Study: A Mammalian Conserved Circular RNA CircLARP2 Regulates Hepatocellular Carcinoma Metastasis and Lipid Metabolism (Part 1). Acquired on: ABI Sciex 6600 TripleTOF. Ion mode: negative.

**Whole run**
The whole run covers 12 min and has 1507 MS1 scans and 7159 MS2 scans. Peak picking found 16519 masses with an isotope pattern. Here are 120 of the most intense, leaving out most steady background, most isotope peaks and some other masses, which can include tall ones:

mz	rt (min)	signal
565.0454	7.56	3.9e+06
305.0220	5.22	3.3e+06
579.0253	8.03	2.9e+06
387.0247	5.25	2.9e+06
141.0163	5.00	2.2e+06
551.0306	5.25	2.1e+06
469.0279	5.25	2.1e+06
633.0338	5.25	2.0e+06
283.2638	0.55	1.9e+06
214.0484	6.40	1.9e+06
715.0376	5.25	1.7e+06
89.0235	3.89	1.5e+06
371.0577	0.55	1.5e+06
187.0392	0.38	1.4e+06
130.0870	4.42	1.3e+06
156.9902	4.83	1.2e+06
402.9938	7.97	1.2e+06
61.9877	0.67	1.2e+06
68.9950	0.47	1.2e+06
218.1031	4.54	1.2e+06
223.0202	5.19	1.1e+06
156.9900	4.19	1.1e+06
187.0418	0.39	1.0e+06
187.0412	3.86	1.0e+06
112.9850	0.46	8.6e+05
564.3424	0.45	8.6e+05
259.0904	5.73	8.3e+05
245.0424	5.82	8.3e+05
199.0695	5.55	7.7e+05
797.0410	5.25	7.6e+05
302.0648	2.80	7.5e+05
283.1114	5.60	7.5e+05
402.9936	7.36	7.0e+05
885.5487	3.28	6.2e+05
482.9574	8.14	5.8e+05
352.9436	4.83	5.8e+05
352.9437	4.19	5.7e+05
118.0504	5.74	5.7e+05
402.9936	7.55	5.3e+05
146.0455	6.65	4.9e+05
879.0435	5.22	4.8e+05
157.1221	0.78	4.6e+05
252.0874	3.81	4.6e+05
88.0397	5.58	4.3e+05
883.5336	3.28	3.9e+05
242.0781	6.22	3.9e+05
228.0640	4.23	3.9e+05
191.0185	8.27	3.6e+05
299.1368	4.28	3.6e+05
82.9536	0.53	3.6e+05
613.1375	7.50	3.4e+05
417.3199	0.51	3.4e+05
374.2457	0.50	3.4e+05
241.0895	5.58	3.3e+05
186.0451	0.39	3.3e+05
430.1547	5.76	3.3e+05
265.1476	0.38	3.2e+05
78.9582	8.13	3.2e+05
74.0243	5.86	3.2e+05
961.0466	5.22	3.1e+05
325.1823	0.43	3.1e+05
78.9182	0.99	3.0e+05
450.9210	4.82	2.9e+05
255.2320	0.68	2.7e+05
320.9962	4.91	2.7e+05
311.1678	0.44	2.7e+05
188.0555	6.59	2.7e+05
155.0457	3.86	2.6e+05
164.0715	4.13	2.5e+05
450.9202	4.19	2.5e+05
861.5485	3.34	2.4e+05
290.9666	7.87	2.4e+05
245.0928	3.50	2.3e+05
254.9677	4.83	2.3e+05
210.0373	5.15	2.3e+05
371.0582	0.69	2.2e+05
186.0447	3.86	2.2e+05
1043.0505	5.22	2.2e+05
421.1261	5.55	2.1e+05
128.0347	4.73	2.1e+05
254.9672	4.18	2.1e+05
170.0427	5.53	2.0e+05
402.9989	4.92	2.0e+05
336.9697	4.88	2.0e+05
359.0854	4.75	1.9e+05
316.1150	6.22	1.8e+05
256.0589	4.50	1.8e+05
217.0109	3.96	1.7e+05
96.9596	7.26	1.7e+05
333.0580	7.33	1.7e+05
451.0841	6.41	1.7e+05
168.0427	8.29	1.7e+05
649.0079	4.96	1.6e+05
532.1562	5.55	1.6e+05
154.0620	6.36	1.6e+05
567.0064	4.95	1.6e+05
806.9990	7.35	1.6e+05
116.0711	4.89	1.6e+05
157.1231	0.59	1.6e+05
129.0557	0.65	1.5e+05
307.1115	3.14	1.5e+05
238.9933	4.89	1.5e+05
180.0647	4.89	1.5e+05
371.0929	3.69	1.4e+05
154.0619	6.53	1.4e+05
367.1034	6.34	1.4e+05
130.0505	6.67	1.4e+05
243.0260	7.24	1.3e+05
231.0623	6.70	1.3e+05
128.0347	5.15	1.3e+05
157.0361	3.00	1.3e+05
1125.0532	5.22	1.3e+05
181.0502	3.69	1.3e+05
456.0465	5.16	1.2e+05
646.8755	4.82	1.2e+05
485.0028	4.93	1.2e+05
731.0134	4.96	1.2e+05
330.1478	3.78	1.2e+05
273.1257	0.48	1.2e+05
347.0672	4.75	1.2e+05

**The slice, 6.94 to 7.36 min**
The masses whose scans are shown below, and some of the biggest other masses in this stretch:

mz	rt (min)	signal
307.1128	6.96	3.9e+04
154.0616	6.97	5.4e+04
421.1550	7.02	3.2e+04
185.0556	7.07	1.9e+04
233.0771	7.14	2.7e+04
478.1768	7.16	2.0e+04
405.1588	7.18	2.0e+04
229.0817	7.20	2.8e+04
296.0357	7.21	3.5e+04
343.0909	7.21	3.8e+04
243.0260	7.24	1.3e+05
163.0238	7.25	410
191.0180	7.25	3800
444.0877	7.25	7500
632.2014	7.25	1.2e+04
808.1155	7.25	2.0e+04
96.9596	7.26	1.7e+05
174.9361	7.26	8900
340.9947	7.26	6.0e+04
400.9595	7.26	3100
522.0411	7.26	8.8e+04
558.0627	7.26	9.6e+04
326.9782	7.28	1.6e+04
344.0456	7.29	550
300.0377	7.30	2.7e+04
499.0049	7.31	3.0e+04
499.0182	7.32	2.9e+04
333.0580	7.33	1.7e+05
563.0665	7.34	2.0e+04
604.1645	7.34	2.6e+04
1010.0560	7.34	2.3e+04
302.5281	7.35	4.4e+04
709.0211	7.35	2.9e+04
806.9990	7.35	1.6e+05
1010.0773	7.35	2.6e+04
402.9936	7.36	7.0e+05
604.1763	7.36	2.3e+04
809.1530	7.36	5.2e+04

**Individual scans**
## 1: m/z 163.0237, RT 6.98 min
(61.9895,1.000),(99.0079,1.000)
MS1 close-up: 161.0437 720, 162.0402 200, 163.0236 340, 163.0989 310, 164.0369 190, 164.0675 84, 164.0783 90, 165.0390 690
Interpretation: Ion formula C5H7O6-; adduct and structure open. This scan alone may not settle the call. The spectrum may be mixed.
Peak formulas, by exact mass:
99.0079 C4H3O3-

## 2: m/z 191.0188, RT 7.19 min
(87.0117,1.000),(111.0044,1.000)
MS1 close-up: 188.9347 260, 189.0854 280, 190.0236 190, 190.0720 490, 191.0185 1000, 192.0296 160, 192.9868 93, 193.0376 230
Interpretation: Ion formula C6H7O7-; adduct and structure open. This scan alone may not settle the call. Much of the strong signal is not assigned to this ion.

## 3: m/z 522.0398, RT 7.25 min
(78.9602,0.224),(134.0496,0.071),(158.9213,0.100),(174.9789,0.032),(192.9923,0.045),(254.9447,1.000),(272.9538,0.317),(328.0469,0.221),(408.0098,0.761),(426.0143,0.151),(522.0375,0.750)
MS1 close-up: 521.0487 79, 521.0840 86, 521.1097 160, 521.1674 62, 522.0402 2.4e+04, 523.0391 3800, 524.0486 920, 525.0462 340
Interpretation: C15H18N5O12P2-; most likely C15H19N5O12P2 as [M-H]-. No structure assigned. Likely class: Purine nucleotides.
Peak formulas, by exact mass:
78.9602 O3P-
522.0375 C15H18N5O12P2- (precursor)
Candidates for C15H19N5O12P2 [M-H]-, with the chance of each:
Nc1ncnc2c1ncn2C1OC(COP(=O)(O)OP(=O)(O)OCC2C=CC(=O)O2)C(O)C1O (in silico) 16%
none of these 84%

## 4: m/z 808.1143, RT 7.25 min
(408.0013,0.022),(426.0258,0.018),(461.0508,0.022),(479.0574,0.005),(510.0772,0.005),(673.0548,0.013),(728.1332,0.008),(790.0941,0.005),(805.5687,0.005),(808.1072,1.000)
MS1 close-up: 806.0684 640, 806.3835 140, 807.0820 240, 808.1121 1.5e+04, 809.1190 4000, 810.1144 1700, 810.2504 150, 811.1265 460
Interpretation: [M-H]- of C23H38N7O17P3S, probably Acetyl-CoA, CC(=O)SCCNC(=O)CCNC(=O)C(O)C(C)(C)COP(=O)(O)OP(=O)(O)OCC1OC(n2cnc3c(N)ncnc32)C(O)C1OP(=O)(O)O. Likely class: Fatty Acyls.
Candidates for C23H38N7O17P3S [M-H]-, with the chance of each:
Acetyl-CoA, CC(=O)SCCNC(=O)CCNC(=O)C(O)C(C)(C)COP(=O)(O)OP(=O)(O)OCC1OC(n2cnc3c(N)ncnc32)C(O)C1OP(=O)(O)O 79%
CC(=O)SCCNC(=O)CCNC(=O)C(O)C(C)(C)COP(=O)(O)OP(=O)(O)OCC1OC(n2cnc3c(N)ncnc32)C(OP(=O)(O)O)C1O 10%
CC(C)(COP(=O)(O)OP(=O)(O)OCC1OC(n2cnc3c(N)ncnc32)C(O)C1OP(=O)(O)O)C(O)C(=O)NCCC(=O)NCCSCC=O 5%
none of these 6%

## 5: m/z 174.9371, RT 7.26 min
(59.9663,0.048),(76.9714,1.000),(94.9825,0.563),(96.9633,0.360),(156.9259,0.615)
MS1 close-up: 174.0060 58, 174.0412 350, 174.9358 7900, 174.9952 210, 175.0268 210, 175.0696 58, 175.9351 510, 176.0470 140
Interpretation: Likely inorganic or metal-containing ion.

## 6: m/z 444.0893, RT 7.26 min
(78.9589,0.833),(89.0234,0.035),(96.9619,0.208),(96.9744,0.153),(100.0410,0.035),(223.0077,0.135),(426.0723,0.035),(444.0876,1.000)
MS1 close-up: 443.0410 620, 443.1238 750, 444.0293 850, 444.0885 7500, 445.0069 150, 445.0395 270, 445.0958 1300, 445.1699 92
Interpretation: Likely inorganic or metal-containing ion. This scan alone may not settle the call.

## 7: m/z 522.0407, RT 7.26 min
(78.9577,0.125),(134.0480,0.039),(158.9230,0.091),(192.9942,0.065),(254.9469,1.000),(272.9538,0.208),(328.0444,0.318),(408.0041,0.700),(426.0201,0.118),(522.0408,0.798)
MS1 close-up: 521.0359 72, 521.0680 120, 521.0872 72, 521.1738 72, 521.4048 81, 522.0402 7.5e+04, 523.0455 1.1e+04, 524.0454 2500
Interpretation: C15H18N5O12P2-; most likely C15H19N5O12P2 as [M-H]-. No structure assigned. Likely class: Purine nucleotides.
Peak formulas, by exact mass:
78.9577 O3P-
426.0201 C10H14N5O10P2-
522.0408 C15H18N5O12P2- (precursor)
Candidates for C15H19N5O12P2 [M-H]-, with the chance of each:
Nc1ncnc2c1ncn2C1OC(COP(=O)(O)OP(=O)(O)OCC2C=CC(=O)O2)C(O)C1O (in silico) 16%
none of these 84%

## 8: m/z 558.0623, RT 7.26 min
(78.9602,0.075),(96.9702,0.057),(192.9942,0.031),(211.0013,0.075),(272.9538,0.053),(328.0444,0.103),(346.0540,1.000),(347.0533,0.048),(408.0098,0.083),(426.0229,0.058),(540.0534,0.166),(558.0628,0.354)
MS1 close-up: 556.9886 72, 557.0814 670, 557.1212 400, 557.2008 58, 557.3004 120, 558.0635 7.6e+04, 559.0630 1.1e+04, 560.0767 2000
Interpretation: Neutral formula C15H23N5O14P2 ([M-H]-); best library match Adenosine 5'-diphosphoribose, SMILES Nc1ncnc2c1ncn2C1OC(COP(=O)(O)OP(=O)(O)OCC(O)C(O)C(O)C=O)C(O)C1O.
Peak formulas, by exact mass:
78.9602 O3P- metaphosphate
96.9702 H2O4P- dihydrogen phosphate
426.0229 C10H14N5O10P2-
558.0628 C15H22N5O14P2- (precursor)

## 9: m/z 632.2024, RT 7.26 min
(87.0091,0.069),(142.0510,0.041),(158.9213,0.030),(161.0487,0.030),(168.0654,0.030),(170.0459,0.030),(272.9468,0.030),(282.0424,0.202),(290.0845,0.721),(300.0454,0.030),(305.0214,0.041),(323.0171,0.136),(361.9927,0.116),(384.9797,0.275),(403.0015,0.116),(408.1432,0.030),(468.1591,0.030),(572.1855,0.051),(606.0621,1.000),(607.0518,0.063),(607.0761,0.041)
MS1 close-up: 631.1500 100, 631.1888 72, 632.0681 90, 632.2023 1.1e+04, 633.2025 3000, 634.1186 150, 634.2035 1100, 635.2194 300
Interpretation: Tentative composition C23H38NO19-.

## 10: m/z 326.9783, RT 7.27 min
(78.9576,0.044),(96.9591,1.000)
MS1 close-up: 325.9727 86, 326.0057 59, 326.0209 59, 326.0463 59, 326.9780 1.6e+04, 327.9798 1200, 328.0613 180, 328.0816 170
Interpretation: Likely inorganic or metal-containing ion. This scan alone may not settle the call.

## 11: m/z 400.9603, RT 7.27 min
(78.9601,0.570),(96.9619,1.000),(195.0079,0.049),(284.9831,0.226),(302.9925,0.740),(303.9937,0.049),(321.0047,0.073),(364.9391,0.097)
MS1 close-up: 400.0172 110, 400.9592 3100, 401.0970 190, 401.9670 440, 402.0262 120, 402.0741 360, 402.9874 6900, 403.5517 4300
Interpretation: Tentative composition C9H11N2O10P2S-. This scan alone may not settle the call.
Peak formulas, by exact mass:
78.9601 O3P-
321.0047 C9H11N2O7P2-
364.9391 C9H7N2O8P2S-

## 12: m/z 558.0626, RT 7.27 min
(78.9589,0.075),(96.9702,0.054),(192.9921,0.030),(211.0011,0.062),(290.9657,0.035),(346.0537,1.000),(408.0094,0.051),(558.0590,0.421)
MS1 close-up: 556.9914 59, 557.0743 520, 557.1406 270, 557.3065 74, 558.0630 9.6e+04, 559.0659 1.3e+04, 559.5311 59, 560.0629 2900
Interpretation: Adenosine 5'-diphosphoribose, C15H23N5O14P2, [M-H]-, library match (level 2). SMILES Nc1ncnc2c1ncn2C1OC(COP(=O)(O)OP(=O)(O)OCC(O)C(O)C(O)C=O)C(O)C1O. Class: Nucleosides, nucleotides, and analogues / Purine nucleotides.
Peak formulas, by exact mass:
78.9589 O3P- metaphosphate
96.9702 H2O4P- dihydrogen phosphate
558.0590 C15H22N5O14P2- (precursor)

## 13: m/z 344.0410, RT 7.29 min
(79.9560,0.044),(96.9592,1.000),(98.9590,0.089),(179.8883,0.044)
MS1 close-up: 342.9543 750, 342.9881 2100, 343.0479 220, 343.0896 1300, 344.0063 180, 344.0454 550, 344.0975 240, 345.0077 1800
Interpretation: Likely inorganic or metal-containing ion.

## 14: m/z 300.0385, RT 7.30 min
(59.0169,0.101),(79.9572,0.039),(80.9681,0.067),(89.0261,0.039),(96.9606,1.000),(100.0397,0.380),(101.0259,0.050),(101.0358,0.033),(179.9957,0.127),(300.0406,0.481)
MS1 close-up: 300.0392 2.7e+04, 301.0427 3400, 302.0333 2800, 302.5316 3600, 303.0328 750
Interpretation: C8H14NO9S-; most likely C8H15NO9S as [M-H]-. No structure assigned.
Peak formulas, by exact mass:
96.9606 HO4S-
100.0397 C4H6NO2-
179.9957 C4H6NO5S-
300.0406 C8H14NO9S- (precursor)
Candidates for C8H15NO9S [M-H]-, with the chance of each:
CC(=O)NC1C(O)OC(CO)C(OS(=O)(=O)O)C1O 22%
CC(=O)NC1C(OS(=O)(=O)O)OC(CO)C(O)C1O 12%
N-Acetylglucosamine 6-sulfate, CC(=O)NC1C(O)OC(COS(=O)(=O)O)C(O)C1O 3%
none of these 63%

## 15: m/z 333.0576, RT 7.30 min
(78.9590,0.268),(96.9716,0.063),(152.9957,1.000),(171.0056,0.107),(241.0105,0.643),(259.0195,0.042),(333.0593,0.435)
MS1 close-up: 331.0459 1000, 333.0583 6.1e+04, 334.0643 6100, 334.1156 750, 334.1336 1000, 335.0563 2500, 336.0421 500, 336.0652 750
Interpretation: C9H18O11P-; most likely C9H19O11P as [M-H]-. No structure assigned. Likely class: Glycerophospholipids.
Peak formulas, by exact mass:
78.9590 O3P-
152.9957 C3H6O5P-
171.0056 C3H8O6P-
241.0105 C6H10O8P-
259.0195 C6H12O9P-
333.0593 C9H18O11P- (precursor)
Candidates for C9H19O11P [M-H]-, with the chance of each:
Glycerylphosphoinositol, O=P(O)(OCC(O)CO)OC1C(O)C(O)C(O)C(O)C1O 49%
O=P(O)(OCC(O)CO)OC1OC(CO)C(O)C(O)C1O 7%
O=P(O)(OC(CO)CO)OC1C(O)C(O)C(O)C(O)C1O (in silico) 3%
none of these 41%

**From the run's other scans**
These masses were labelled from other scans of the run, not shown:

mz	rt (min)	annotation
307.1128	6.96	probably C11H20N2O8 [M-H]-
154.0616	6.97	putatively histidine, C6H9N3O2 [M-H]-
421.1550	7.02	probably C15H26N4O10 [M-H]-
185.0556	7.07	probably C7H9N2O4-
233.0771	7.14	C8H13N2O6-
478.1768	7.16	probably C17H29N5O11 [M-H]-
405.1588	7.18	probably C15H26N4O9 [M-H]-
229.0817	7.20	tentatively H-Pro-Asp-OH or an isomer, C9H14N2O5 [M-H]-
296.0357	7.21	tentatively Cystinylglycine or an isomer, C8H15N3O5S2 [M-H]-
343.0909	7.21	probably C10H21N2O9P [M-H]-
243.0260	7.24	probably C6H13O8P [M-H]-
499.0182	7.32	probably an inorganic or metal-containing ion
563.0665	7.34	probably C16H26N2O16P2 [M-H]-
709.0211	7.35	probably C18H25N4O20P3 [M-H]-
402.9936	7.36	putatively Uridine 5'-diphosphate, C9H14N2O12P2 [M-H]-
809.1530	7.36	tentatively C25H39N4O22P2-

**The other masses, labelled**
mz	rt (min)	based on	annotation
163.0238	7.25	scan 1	probably C5H7O6- (the spectrum may be mixed)
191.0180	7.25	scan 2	probably C6H7O7- (the spectrum may be mixed)
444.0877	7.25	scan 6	probably an inorganic or metal-containing ion
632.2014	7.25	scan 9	tentatively C23H38NO19-
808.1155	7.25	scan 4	likely Acetyl-CoA, C23H38N7O17P3S [M-H]-
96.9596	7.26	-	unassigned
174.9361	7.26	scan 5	probably an inorganic or metal-containing ion
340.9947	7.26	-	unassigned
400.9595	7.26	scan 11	tentatively C9H11N2O10P2S-
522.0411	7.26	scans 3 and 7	probably C15H19N5O12P2 [M-H]-
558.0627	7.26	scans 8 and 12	putatively Adenosine 5'-diphosphoribose, C15H23N5O14P2 [M-H]-
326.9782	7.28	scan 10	probably an inorganic or metal-containing ion
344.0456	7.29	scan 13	probably an inorganic or metal-containing ion
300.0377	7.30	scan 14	probably C8H15NO9S [M-H]-
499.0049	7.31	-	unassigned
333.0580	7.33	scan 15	probably C9H19O11P [M-H]-
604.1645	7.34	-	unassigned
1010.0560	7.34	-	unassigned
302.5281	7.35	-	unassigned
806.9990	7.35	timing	probably [2M-H]- of the molecule that gives 402.9936 (putatively Uridine 5'-diphosphate)
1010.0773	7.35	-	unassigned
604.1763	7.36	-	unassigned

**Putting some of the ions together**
- At 7.36 min, 2 masses probably come from one molecule, putatively Uridine 5'-diphosphate (C9H14N2O12P2): 402.9936 [M-H]- and 806.9990 [2M-H]-.